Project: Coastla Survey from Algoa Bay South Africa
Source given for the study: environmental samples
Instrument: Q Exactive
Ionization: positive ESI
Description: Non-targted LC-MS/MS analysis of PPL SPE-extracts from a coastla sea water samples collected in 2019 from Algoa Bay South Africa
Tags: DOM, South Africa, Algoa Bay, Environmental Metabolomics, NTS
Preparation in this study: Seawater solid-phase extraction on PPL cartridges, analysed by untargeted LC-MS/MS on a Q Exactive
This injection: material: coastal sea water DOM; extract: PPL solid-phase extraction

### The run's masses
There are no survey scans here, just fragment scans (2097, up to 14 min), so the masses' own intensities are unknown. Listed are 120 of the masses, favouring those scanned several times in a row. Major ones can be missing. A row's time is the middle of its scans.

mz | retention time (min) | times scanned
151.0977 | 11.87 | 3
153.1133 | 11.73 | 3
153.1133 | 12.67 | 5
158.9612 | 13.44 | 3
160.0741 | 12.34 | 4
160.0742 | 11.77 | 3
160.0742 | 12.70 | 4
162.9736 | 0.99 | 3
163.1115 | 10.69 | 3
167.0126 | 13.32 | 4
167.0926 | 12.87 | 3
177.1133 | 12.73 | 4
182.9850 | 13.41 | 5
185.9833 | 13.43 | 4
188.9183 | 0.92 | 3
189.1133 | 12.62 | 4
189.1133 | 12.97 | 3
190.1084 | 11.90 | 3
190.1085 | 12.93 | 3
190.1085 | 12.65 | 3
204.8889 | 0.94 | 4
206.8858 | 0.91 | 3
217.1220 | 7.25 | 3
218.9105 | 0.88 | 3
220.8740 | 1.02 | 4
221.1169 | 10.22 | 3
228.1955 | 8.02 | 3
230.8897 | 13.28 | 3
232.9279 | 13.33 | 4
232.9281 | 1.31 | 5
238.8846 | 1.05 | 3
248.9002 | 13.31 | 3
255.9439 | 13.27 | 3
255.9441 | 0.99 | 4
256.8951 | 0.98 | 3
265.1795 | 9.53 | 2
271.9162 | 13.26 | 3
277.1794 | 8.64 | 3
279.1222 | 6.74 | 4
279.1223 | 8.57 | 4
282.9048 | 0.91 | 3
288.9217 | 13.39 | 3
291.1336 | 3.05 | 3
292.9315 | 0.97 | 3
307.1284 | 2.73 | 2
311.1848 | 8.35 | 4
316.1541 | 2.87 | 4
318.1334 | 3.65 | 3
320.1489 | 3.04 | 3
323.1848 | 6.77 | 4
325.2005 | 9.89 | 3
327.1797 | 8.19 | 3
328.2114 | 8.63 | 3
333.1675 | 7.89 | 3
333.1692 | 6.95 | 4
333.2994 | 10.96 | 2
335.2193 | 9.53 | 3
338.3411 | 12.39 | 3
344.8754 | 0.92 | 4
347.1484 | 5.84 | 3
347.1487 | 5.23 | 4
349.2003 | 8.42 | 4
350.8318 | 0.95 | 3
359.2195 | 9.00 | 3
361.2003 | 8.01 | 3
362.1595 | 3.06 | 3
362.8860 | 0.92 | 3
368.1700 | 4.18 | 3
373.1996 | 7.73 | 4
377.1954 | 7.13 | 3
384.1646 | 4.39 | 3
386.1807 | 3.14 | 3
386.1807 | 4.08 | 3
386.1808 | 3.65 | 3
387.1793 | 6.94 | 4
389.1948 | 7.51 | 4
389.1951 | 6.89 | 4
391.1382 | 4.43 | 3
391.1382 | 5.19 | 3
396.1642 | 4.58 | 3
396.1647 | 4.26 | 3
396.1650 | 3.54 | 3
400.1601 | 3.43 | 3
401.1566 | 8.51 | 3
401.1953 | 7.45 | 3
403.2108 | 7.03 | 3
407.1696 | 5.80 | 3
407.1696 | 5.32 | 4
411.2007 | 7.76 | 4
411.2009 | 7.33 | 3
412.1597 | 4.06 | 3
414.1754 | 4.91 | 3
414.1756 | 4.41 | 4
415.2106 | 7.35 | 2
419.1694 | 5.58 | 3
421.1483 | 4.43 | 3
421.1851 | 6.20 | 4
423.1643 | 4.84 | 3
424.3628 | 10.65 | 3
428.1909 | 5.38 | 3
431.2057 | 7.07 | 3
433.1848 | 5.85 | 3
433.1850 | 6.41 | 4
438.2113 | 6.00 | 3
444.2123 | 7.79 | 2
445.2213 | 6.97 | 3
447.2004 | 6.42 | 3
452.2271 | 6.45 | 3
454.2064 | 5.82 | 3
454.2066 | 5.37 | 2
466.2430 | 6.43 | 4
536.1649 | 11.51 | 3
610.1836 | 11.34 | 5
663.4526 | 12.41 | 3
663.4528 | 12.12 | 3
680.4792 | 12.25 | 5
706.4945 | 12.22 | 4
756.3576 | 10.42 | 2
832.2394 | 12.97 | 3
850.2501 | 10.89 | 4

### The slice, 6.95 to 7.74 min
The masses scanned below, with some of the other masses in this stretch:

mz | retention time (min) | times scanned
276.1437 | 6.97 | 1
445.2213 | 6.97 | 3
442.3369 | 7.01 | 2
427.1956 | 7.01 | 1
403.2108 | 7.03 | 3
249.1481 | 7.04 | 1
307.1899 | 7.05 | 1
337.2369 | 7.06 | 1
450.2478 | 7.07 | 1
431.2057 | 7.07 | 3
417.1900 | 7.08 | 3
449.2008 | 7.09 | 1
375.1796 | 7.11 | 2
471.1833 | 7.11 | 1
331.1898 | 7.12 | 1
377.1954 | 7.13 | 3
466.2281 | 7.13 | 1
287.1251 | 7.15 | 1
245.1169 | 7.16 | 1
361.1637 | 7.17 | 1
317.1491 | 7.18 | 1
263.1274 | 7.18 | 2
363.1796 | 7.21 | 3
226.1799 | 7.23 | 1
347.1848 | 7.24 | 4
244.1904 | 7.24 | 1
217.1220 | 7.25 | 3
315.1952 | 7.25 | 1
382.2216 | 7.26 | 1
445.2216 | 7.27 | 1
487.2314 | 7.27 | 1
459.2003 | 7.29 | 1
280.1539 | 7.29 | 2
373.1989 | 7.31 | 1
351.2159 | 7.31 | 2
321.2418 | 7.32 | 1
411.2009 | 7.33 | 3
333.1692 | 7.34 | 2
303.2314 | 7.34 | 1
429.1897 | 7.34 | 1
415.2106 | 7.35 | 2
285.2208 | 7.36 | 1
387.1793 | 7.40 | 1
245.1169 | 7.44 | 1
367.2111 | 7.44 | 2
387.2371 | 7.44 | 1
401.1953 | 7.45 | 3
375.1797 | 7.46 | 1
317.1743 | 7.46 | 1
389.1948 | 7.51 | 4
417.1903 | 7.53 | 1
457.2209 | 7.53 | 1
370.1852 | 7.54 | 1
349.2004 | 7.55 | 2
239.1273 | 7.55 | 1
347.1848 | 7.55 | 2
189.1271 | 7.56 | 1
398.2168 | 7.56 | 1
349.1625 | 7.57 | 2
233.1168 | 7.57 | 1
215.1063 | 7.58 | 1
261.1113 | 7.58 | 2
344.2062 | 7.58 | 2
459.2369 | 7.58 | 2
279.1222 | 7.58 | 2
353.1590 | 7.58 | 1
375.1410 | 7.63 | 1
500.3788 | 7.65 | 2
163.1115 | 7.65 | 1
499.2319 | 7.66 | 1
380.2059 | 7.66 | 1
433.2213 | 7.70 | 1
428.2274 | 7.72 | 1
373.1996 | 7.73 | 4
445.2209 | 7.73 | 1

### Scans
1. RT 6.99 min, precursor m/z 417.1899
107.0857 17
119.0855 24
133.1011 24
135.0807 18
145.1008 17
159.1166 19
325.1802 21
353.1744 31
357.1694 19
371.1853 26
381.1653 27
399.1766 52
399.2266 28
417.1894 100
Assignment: The ion is C23H29O7+. Estimated probability 1.00.
Assigned peaks: 417.1894 precursor | 371.1853 C22H27O5+ | 357.1694 C21H25O5+ | 353.1744 C22H25O4+ | 325.1802 C21H25O3+ | 159.1166 C12H15+ | 145.1008 C11H13+ | 119.0855 C9H11+ | 107.0857 C8H11+

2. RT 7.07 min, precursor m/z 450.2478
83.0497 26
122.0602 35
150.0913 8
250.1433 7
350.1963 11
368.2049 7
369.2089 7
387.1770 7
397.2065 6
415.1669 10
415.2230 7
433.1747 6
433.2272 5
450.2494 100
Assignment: Ion formula probably C24H36NO7+. Another ion of the same compound would help confirm this. Estimated probability 0.67.
Assigned peaks: 450.2494 precursor | 350.1963 C19H28NO5+ | 250.1433 C14H20NO3+ | 150.0913 C9H12NO+ | 83.0497 C5H7O+

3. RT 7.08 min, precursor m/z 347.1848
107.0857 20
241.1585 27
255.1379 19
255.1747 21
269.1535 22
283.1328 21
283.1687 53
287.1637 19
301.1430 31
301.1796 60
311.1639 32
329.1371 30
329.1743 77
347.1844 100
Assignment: The ion is C20H27O5+. Estimated probability 1.00.
Assigned peaks: 347.1844 precursor | 329.1743 C20H25O4+ | 311.1639 C20H23O3+ | 301.1796 C19H25O3+ | 301.1430 C18H21O4+ | 287.1637 C18H23O3+ | 283.1687 C19H23O2+ | 283.1328 C18H19O3+ | 269.1535 C18H21O2+ | 255.1747 C18H23O+ | 255.1379 C17H19O2+ | 241.1585 C17H21O+ | 107.0857 C8H11+

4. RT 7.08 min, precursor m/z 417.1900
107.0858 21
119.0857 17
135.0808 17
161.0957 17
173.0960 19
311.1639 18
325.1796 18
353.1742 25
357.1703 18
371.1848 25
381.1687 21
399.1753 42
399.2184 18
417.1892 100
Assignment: The ion is C23H29O7+. Estimated probability 1.00.
Assigned peaks: 417.1892 precursor | 371.1848 C22H27O5+ | 357.1703 C21H25O5+ | 353.1742 C22H25O4+ | 325.1796 C21H25O3+ | 311.1639 C20H23O3+ | 173.0960 C12H13O+ | 119.0857 C9H11+ | 107.0858 C8H11+

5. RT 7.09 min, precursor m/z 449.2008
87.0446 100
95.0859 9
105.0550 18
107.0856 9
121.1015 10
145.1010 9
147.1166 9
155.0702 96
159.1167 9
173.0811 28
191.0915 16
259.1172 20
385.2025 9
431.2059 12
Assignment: [M+H]+ of C20H32O11; a weak lead is CC(O)CC(=O)OC(C)CC(=O)OC(C)CC(=O)OC(C)CC(=O)OC(C)CC(=O)O or something close to it. Estimated probability 0.51. Class: Carboxylic acids and derivatives.
Chance of each structure for C20H32O11 [M+H]+: CC(O)CC(=O)OC(C)CC(=O)OC(C)CC(=O)OC(C)CC(=O)OC(C)CC(=O)O (31%) | none of these (69%)
Assigned peaks: 259.1172 C12H19O6+ | 191.0915 C8H15O5+ | 173.0811 C8H13O4+ | 159.1167 C12H15+ | 155.0702 C8H11O3+ | 147.1166 C11H15+ | 145.1010 C11H13+ | 121.1015 C9H13+ | 107.0856 C8H11+ | 105.0550 C4H9O3+ | 95.0859 C7H11+ | 87.0446 C4H7O2+

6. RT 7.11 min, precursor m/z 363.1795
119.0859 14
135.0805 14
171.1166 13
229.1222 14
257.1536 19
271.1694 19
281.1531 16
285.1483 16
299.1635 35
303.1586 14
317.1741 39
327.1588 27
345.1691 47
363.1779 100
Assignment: Neutral losses: H2O to 345.1691, 2 H2O to 327.1588, CH2O2 to 317.1741, CH2O2 + H2O to 299.1635. Low-mass fragments fit 171.1166 C13H15+, 119.0859 C9H11+. No confident formula. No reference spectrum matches.

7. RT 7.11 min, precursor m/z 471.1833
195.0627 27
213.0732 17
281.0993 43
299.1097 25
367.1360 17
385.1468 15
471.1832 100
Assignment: Appears at about the same time as scan 5, and together they fit one molecule, C20H32O11, as [M+H]+ there and [M+Na]+ here. [M+Na]+ of C20H32O11, probably CC(O)CC(=O)OC(C)CC(=O)OC(C)CC(=O)OC(C)CC(=O)OC(C)CC(=O)O. Estimated probability 0.77. Class: Carboxylic acids and derivatives.
Chance of each structure for C20H32O11 [M+Na]+: CC(O)CC(=O)OC(C)CC(=O)OC(C)CC(=O)OC(C)CC(=O)OC(C)CC(=O)O (77%) | none of these (23%)
Assigned peaks: 471.1832 precursor | 385.1468 C16H26NaO9+ | 367.1360 C16H24NaO8+ | 299.1097 C12H20NaO7+ | 281.0993 C12H18NaO6+ | 213.0732 C8H14NaO5+ | 195.0627 C8H12NaO4+

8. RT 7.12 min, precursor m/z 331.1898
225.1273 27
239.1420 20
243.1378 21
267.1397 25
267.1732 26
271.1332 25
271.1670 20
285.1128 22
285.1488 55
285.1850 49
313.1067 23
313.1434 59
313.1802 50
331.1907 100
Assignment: The ion is C20H27O4+. Estimated probability 1.00.
Assigned peaks: 331.1907 precursor | 313.1802 C20H25O3+ | 285.1850 C19H25O2+ | 285.1488 C18H21O3+ | 271.1332 C17H19O3+ | 243.1378 C16H19O2+ | 225.1273 C16H17O+

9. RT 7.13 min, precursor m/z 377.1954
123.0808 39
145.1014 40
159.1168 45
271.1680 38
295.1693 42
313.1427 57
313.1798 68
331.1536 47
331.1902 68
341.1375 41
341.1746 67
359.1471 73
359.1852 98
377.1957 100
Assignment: Likely formula C21H28O6 ([M+H]+, ion C21H29O6+). Estimated probability 0.92.
Assigned peaks: 377.1957 precursor | 359.1852 C21H27O5+ | 341.1746 C21H25O4+ | 331.1902 C20H27O4+ | 331.1536 C19H23O5+ | 313.1798 C20H25O3+ | 295.1693 C20H23O2+ | 159.1168 C12H15+ | 145.1014 C11H13+ | 123.0808 C8H11O+

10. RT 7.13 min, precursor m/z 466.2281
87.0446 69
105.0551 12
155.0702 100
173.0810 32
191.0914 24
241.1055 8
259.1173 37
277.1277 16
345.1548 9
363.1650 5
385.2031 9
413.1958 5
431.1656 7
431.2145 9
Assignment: Elutes with scan 7, and the two masses fit one molecule, C20H32O11, as [M+Na]+ there and [M+NH4]+ here. [M+NH4]+ of C20H32O11, probably CC(O)CC(=O)OC(C)CC(=O)OC(C)CC(=O)OC(C)CC(=O)OC(C)CC(=O)O. Estimated probability 0.72. Class: Carboxylic acids and derivatives.
Chance of each structure for C20H32O11 [M+NH4]+: CC(O)CC(=O)OC(C)CC(=O)OC(C)CC(=O)OC(C)CC(=O)OC(C)CC(=O)O (72%) | none of these (28%)
Assigned peaks: 363.1650 C16H27O9+ | 345.1548 C16H25O8+ | 277.1277 C12H21O7+ | 259.1173 C12H19O6+ | 191.0914 C8H15O5+ | 173.0810 C8H13O4+ | 155.0702 C8H11O3+ | 105.0551 C4H9O3+ | 87.0446 C4H7O2+

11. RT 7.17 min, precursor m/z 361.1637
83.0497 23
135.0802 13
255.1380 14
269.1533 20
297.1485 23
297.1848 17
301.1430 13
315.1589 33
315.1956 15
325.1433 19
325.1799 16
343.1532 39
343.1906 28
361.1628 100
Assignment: Neutral losses: H2O to 343.1532, 2 H2O to 325.1433, CH2O2 to 315.1589, CH2O2 + H2O to 297.1485. Low-mass fragments fit 83.0497 C5H7O+. No confident formula. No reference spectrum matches.

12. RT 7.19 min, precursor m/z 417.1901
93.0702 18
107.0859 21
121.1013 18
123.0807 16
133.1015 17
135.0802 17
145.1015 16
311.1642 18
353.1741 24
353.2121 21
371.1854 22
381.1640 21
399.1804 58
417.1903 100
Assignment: Ion formula probably C23H29O7+. Estimated probability 0.84.
Assigned peaks: 417.1903 precursor | 399.1804 C23H27O6+ | 371.1854 C22H27O5+ | 311.1642 C20H23O3+ | 145.1015 C11H13+ | 123.0807 C8H11O+ | 121.1013 C9H13+ | 107.0859 C8H11+ | 93.0702 C7H9+

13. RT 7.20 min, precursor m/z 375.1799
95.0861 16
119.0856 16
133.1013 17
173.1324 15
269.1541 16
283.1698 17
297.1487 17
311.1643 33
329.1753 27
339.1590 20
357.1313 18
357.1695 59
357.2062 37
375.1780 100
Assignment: Neutral losses: H2O to 357.1695, 2 H2O to 339.1590, CH2O2 to 329.1753, CH2O2 + H2O to 311.1643. Low-mass fragments fit 173.1324 C13H17+, 119.0856 C9H11+, 95.0861 C7H11+. No confident formula. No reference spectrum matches.

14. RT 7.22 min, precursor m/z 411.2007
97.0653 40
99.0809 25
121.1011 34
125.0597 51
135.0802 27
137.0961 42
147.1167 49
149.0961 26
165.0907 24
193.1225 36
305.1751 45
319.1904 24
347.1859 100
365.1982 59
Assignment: Ion formula probably C21H31O8+. Estimated probability 0.82.
Assigned peaks: 347.1859 C20H27O5+ | 319.1904 C19H27O4+ | 305.1751 C18H25O4+ | 193.1225 C12H17O2+ | 165.0907 C10H13O2+ | 149.0961 C10H13O+ | 147.1167 C11H15+ | 137.0961 C9H13O+ | 125.0597 C7H9O2+ | 121.1011 C9H13+ | 99.0809 C6H11O+ | 97.0653 C6H9O+

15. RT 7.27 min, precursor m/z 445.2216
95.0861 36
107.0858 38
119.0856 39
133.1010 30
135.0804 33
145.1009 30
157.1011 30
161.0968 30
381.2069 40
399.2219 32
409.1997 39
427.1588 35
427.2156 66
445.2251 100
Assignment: Likely formula C25H32O7 ([M+H]+, ion C25H33O7+). Estimated probability 0.81.
Assigned peaks: 445.2251 precursor | 381.2069 C24H29O4+ | 157.1011 C12H13+ | 145.1009 C11H13+ | 119.0856 C9H11+ | 107.0858 C8H11+ | 95.0861 C7H11+

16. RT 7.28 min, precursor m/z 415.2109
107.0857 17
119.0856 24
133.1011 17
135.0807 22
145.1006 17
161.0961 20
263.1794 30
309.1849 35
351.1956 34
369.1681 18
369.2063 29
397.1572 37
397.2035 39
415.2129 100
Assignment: Likely formula C24H30O6 ([M+H]+, ion C24H31O6+). Estimated probability 0.89.
Assigned peaks: 415.2129 precursor | 369.2063 C23H29O4+ | 351.1956 C23H27O3+ | 309.1849 C21H25O2+ | 263.1794 C20H23+ | 145.1006 C11H13+ | 119.0856 C9H11+ | 107.0857 C8H11+

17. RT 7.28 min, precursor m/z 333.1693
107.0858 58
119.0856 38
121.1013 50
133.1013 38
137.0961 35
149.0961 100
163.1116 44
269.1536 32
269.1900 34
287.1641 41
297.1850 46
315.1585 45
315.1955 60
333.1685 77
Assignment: The ion is C19H25O5+. This scan alone may not settle the call. Estimated probability 0.97.
Assigned peaks: 333.1685 precursor | 287.1641 C18H23O3+ | 269.1536 C18H21O2+ | 163.1116 C11H15O+ | 149.0961 C10H13O+ | 137.0961 C9H13O+ | 121.1013 C9H13+ | 119.0856 C9H11+ | 107.0858 C8H11+

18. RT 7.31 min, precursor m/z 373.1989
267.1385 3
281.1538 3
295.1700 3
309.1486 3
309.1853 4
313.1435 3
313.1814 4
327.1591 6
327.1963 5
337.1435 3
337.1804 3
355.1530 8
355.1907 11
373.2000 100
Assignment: Likely formula C20H30O5 ([M+Na]+, ion C20H30NaO5+). Another ion of the same compound would help confirm this. Estimated probability 0.73.
Assigned peaks: 373.2000 precursor | 313.1814 C20H25O3+ | 295.1700 C20H23O2+ | 281.1538 C19H21O2+ | 267.1385 C18H19O2+

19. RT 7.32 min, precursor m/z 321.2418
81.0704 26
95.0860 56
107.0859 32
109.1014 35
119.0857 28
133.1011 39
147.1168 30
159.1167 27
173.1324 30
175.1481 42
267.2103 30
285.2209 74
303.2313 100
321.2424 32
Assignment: Likely formula C20H32O3 ([M+H]+, ion C20H33O3+). Estimated probability 0.83. Class: Prenol lipids.
Assigned peaks: 321.2424 precursor | 285.2209 C20H29O+ | 267.2103 C20H27+ | 175.1481 C13H19+ | 173.1324 C13H17+ | 159.1167 C12H15+ | 147.1168 C11H15+ | 119.0857 C9H11+ | 109.1014 C8H13+ | 107.0859 C8H11+ | 95.0860 C7H11+ | 81.0704 C6H9+

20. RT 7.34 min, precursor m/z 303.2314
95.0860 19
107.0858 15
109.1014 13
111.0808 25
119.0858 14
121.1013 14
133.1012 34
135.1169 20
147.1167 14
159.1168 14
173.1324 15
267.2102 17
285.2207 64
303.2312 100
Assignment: The ion is C20H31O2+. Estimated probability 1.00.
Chance of each structure for C20H30O2 [M+H]+: Norethandrolone, CCC1(O)CCC2C3CCC4=CC(=O)CCC4C3CCC21C (13%) | none of these (87%)
Assigned peaks: 303.2312 precursor | 267.2102 C20H27+ | 173.1324 C13H17+ | 159.1168 C12H15+ | 147.1167 C11H15+ | 135.1169 C10H15+ | 121.1013 C9H13+ | 119.0858 C9H11+ | 111.0808 C7H11O+ | 109.1014 C8H13+ | 107.0858 C8H11+ | 95.0860 C7H11+

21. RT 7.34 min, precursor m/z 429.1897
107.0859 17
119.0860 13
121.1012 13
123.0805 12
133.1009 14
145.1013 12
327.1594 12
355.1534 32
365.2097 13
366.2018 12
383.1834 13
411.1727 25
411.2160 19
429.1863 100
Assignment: Low-mass fragments fit 145.1013 C11H13+, 123.0805 C8H11O+, 121.1012 C9H13+, 119.0860 C9H11+, 107.0859 C8H11+. No confident formula. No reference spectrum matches.

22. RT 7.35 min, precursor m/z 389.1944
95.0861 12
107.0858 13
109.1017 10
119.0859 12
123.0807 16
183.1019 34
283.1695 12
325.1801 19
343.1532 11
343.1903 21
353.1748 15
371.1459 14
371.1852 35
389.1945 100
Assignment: Likely formula C22H28O6 ([M+H]+, ion C22H29O6+). Estimated probability 0.76.
Assigned peaks: 389.1945 precursor | 371.1852 C22H27O5+ | 353.1748 C22H25O4+ | 343.1903 C21H27O4+ | 325.1801 C21H25O3+ | 283.1695 C19H23O2+ | 183.1019 C10H15O3+ | 123.0807 C8H11O+ | 119.0859 C9H11+ | 109.1017 C8H13+ | 107.0858 C8H11+ | 95.0861 C7H11+

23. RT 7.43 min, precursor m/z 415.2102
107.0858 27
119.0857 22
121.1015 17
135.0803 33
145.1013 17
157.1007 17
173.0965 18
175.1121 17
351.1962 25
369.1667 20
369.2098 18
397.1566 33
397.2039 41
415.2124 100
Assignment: Ion formula probably C24H31O6+. Estimated probability 0.59.
Assigned peaks: 415.2124 precursor | 351.1962 C23H27O3+ | 175.1121 C12H15O+ | 173.0965 C12H13O+ | 157.1007 C12H13+ | 145.1013 C11H13+ | 121.1015 C9H13+ | 119.0857 C9H11+ | 107.0858 C8H11+

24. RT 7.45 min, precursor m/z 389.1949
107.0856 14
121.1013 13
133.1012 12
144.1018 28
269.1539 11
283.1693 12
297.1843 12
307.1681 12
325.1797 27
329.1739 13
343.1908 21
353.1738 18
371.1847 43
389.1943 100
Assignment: Likely formula C22H28O6 ([M+H]+, ion C22H29O6+). Estimated probability 0.85.
Chance of each structure for C22H28O6 [M+H]+: Quassin, COC1=CC(C)C2CC3OC(=O)CC4C(C)=C(OC)C(=O)C(C2(C)C1=O)C34C (16%) | COC1=CC(C)C2CC3OC(=O)C=C4C(C)C5OCOC5C(C43C)C2(C)C1=O (7%) | none of these (77%)
Assigned peaks: 389.1943 precursor | 371.1847 C22H27O5+ | 343.1908 C21H27O4+ | 325.1797 C21H25O3+ | 283.1693 C19H23O2+ | 269.1539 C18H21O2+ | 121.1013 C9H13+ | 107.0856 C8H11+

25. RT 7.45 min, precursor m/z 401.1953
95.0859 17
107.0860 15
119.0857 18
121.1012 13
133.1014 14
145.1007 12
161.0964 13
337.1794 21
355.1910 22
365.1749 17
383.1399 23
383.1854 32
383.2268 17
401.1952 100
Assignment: [M+H]+ of C23H28O6; a weak lead is CC12CCC(=O)C=C1CC(C(=O)O)C1C3CCC4(CCC(=O)O4)C3(C)CC3OC312 or something close to it. Estimated probability 0.50.
Chance of each structure for C23H28O6 [M+H]+: CC12CCC(=O)C=C1CC(C(=O)O)C1C3CCC4(CCC(=O)O4)C3(C)CC3OC312 (32%) | CC12CC3OC34C(C3CC5(CC(=O)CCC54C)OC3=O)C1CCC21CCC(=O)O1 (6%) | CC12CCC(=O)C=C1CC(C(=O)O)C1C2C(=O)CC2(C)C1CCC21CCC(=O)O1 (5%) | CC12CCC(=O)C=C1C(O)C1C(=O)OC23CCC2(C)C(CCC24CCC(=O)O4)C13 (4%) | none of these (53%)
Assigned peaks: 401.1952 precursor | 383.1854 C23H27O5+ | 365.1749 C23H25O4+ | 355.1910 C22H27O4+ | 337.1794 C22H25O3+ | 145.1007 C11H13+ | 121.1012 C9H13+ | 119.0857 C9H11+ | 107.0860 C8H11+ | 95.0859 C7H11+

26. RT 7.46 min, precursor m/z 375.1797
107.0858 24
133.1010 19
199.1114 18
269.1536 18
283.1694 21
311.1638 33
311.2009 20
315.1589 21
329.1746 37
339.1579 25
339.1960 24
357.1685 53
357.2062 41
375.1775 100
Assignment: Neutral losses: CH2O2 to 329.1746, C2H4O2 to 315.1589, CH2O2 + H2O to 311.1638. Low-mass fragments fit 107.0858 C8H11+. No confident formula. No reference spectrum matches.

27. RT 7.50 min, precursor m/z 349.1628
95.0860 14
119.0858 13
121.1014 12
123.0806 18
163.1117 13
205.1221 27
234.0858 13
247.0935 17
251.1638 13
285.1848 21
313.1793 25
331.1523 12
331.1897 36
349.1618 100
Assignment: Ion formula probably C17H26NaO6+. Estimated probability 0.73.
Assigned peaks: 349.1618 precursor | 331.1523 C17H24NaO5+ | 251.1638 C15H23O3+ | 234.0858 C11H15NaO4+• | 205.1221 C13H17O2+ | 163.1117 C11H15O+ | 123.0806 C8H11O+ | 121.1014 C9H13+ | 119.0858 C9H11+ | 95.0860 C7H11+

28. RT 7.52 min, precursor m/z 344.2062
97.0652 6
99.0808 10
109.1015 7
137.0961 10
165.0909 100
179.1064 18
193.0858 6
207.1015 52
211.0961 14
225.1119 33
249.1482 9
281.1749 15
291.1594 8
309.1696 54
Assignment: [M+NH4]+ of C17H26O6; a weak lead is CC(=O)OC1C=C(CO)C(=O)C(OC(=O)CC(C)C)C1C(C)C or something close to it. Estimated probability 0.54. Class: Prenol lipids.
Chance of each structure for C17H26O6 [M+NH4]+: CC(=O)OC1C=C(CO)C(=O)C(OC(=O)CC(C)C)C1C(C)C (14%) | CCC(C)C(=O)OC1C=C(CO)C(=O)C(OC(C)=O)C1C(C)C (6%) | none of these (80%)
Assigned peaks: 309.1696 C17H25O5+ | 291.1594 C17H23O4+ | 281.1749 C16H25O4+ | 249.1482 C15H21O3+ | 225.1119 C12H17O4+ | 211.0961 C11H15O4+ | 179.1064 C11H15O2+ | 165.0909 C10H13O2+ | 137.0961 C9H13O+ | 109.1015 C8H13+ | 99.0808 C6H11O+ | 97.0652 C6H9O+

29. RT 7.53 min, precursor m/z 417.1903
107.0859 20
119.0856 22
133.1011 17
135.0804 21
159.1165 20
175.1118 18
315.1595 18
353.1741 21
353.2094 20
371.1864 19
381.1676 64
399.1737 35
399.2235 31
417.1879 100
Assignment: Neutral losses: CH2O2 to 371.1864. Low-mass fragments fit 159.1165 C12H15+, 119.0856 C9H11+, 107.0859 C8H11+. No confident formula. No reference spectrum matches.

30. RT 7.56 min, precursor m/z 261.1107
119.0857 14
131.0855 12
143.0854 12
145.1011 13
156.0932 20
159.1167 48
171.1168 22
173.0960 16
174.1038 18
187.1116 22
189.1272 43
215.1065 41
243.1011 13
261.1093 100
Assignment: Neutral losses: H2O to 243.1011, CH2O2 to 215.1065, C2H2O3 to 187.1116. Low-mass fragments fit 171.1168 C13H15+, 159.1167 C12H15+, 145.1011 C11H13+, 143.0854 C11H11+, 131.0855 C10H11+, 119.0857 C9H11+. No confident formula. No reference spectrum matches. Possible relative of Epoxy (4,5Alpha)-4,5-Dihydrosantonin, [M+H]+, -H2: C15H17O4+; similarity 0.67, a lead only.

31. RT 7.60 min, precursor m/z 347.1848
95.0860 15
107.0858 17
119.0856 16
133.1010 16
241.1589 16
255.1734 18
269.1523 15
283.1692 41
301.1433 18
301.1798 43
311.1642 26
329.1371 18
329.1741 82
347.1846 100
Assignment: The ion is C20H27O5+. Estimated probability 1.00.
Assigned peaks: 347.1846 precursor | 311.1642 C20H23O3+ | 301.1798 C19H25O3+ | 301.1433 C18H21O4+ | 283.1692 C19H23O2+ | 241.1589 C17H21O+ | 119.0856 C9H11+ | 107.0858 C8H11+ | 95.0860 C7H11+

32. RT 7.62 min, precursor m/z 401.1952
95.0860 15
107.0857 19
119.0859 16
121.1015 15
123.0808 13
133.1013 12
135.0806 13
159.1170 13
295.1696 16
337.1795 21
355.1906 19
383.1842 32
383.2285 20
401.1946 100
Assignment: Likely formula C23H28O6 ([M+H]+, ion C23H29O6+). Estimated probability 0.80.
Assigned peaks: 401.1946 precursor | 355.1906 C22H27O4+ | 337.1795 C22H25O3+ | 295.1696 C20H23O2+ | 159.1170 C12H15+ | 123.0808 C8H11O+ | 121.1015 C9H13+ | 119.0859 C9H11+ | 107.0857 C8H11+ | 95.0860 C7H11+

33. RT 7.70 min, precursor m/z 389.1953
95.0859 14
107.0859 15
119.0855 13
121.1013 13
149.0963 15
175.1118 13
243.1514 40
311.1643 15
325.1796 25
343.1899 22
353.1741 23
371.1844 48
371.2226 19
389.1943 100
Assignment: Likely formula C22H28O6 ([M+H]+, ion C22H29O6+). Estimated probability 0.71.
Assigned peaks: 389.1943 precursor | 353.1741 C22H25O4+ | 343.1899 C21H27O4+ | 325.1796 C21H25O3+ | 311.1643 C20H23O3+ | 175.1118 C12H15O+ | 149.0963 C10H13O+ | 121.1013 C9H13+ | 119.0855 C9H11+ | 107.0859 C8H11+ | 95.0859 C7H11+

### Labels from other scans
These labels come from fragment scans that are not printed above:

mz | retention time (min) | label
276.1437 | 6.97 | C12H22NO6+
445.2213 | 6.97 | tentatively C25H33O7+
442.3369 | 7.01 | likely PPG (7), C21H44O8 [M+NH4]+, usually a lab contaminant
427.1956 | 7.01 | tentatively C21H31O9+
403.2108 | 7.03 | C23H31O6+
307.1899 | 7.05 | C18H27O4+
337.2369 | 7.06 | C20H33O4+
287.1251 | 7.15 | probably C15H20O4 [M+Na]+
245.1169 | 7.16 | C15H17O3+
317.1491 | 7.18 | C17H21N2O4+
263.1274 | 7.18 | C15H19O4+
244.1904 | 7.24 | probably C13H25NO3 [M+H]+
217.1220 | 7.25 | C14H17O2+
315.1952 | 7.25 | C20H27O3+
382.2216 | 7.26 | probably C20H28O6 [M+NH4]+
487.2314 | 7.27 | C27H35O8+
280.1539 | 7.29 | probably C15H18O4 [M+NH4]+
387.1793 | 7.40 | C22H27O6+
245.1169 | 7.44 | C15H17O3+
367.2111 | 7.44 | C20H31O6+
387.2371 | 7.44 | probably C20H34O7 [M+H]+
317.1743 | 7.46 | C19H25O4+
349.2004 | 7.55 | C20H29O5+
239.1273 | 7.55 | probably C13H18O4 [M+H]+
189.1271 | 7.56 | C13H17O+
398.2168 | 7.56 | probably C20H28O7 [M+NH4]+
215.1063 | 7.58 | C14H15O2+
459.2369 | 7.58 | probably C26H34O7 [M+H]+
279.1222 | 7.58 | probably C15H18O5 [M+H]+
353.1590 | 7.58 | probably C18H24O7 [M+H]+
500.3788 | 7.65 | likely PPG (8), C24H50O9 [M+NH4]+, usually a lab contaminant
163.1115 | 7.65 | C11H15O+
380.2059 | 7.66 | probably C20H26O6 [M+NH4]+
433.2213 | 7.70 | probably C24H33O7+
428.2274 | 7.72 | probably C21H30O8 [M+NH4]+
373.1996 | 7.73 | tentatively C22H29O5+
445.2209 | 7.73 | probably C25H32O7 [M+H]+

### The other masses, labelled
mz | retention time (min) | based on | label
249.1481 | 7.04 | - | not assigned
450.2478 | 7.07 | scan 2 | tentatively C24H36NO7+
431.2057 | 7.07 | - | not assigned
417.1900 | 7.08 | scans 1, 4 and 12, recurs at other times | C23H29O7+ (perhaps background, or a peak's tail)
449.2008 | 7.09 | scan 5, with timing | probably [M+H]+ of the molecule that gives 466.2281 (C20H32O11)
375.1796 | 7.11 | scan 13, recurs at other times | not assigned (perhaps background, or a peak's tail)
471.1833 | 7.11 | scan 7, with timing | probably [M+Na]+ of the molecule that gives 466.2281 (C20H32O11)
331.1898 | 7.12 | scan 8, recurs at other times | C20H27O4+ (perhaps background, or a peak's tail)
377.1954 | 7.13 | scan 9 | probably C21H28O6 [M+H]+
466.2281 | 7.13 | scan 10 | likely CC(O)CC(=O)OC(C)CC(=O)OC(C)CC(=O)OC(C)CC(=O)OC(C)CC(=O)O, C20H32O11 [M+NH4]+
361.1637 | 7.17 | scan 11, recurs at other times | not assigned (perhaps background, or a peak's tail)
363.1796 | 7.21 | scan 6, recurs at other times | not assigned (perhaps background, or a peak's tail)
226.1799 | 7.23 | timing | probably [M+H-H2O]+ of the molecule that gives 244.1904 (C13H25NO3)
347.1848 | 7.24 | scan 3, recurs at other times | C20H27O5+ (perhaps background, or a peak's tail)
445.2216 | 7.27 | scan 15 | probably C25H32O7 [M+H]+
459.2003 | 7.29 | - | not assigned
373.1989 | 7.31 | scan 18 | probably C20H30O5 [M+Na]+
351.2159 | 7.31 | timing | probably [M+H]+ of the molecule that gives 373.1989 (C20H30O5)
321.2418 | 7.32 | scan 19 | probably C20H32O3 [M+H]+
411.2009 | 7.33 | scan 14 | tentatively C21H31O8+
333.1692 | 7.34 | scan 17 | probably C19H25O5+
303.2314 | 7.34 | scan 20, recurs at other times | C20H31O2+ (perhaps background, or a peak's tail)
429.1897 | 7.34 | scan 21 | not assigned
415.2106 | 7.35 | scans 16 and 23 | probably C24H30O6 [M+H]+
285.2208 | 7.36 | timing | probably [M+H-2H2O]+ of the molecule that gives 321.2418 (C20H32O3)
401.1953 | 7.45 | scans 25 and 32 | tentatively CC12CCC(=O)C=C1CC(C(=O)O)C1C3CCC4(CCC(=O)O4)C3(C)CC3OC312 or an isomer, C23H28O6 [M+H]+
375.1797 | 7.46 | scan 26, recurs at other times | not assigned (perhaps background, or a peak's tail)
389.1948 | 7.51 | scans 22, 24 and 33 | probably C22H28O6 [M+H]+
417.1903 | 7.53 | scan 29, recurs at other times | not assigned (perhaps background, or a peak's tail)
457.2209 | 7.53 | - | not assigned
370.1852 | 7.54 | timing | probably [M+NH4]+ of the molecule that gives 353.1590 (C18H24O7)
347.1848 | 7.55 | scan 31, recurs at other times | C20H27O5+ (perhaps background, or a peak's tail)
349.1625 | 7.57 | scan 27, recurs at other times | tentatively C17H26NaO6+ (perhaps background, or a peak's tail)
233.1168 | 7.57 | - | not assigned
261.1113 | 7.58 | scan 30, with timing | probably [M+H-H2O]+ of the molecule that gives 279.1222 (C15H18O5)
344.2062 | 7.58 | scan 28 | tentatively CC(=O)OC1C=C(CO)C(=O)C(OC(=O)CC(C)C)C1C(C)C or an isomer, C17H26O6 [M+NH4]+
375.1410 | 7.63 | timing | probably [M+Na]+ of the molecule that gives 353.1590 (C18H24O7)
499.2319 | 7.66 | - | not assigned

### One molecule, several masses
- At 7.13 min, 3 masses probably come from one molecule, likely CC(O)CC(=O)OC(C)CC(=O)OC(C)CC(=O)OC(C)CC(=O)OC(C)CC(=O)O (C20H32O11): 466.2281 [M+NH4]+, 449.2008 [M+H]+ and 471.1833 [M+Na]+.
- At 7.24 min, 2 masses probably come from one molecule, C13H25NO3: 244.1904 [M+H]+ and 226.1799 [M+H-H2O]+.
- At 7.31 min, 2 masses probably come from one molecule, C20H30O5: 373.1989 [M+Na]+ and 351.2159 [M+H]+.
- At 7.32 min, 2 masses probably come from one molecule, C20H32O3: 321.2418 [M+H]+ and 285.2208 [M+H-2H2O]+.
- At 7.58 min, 2 masses probably come from one molecule, C15H18O5: 279.1222 [M+H]+ and 261.1113 [M+H-H2O]+.
- At 7.58 min, 3 masses probably come from one molecule, C18H24O7: 353.1590 [M+H]+, 375.1410 [M+Na]+ and 370.1852 [M+NH4]+.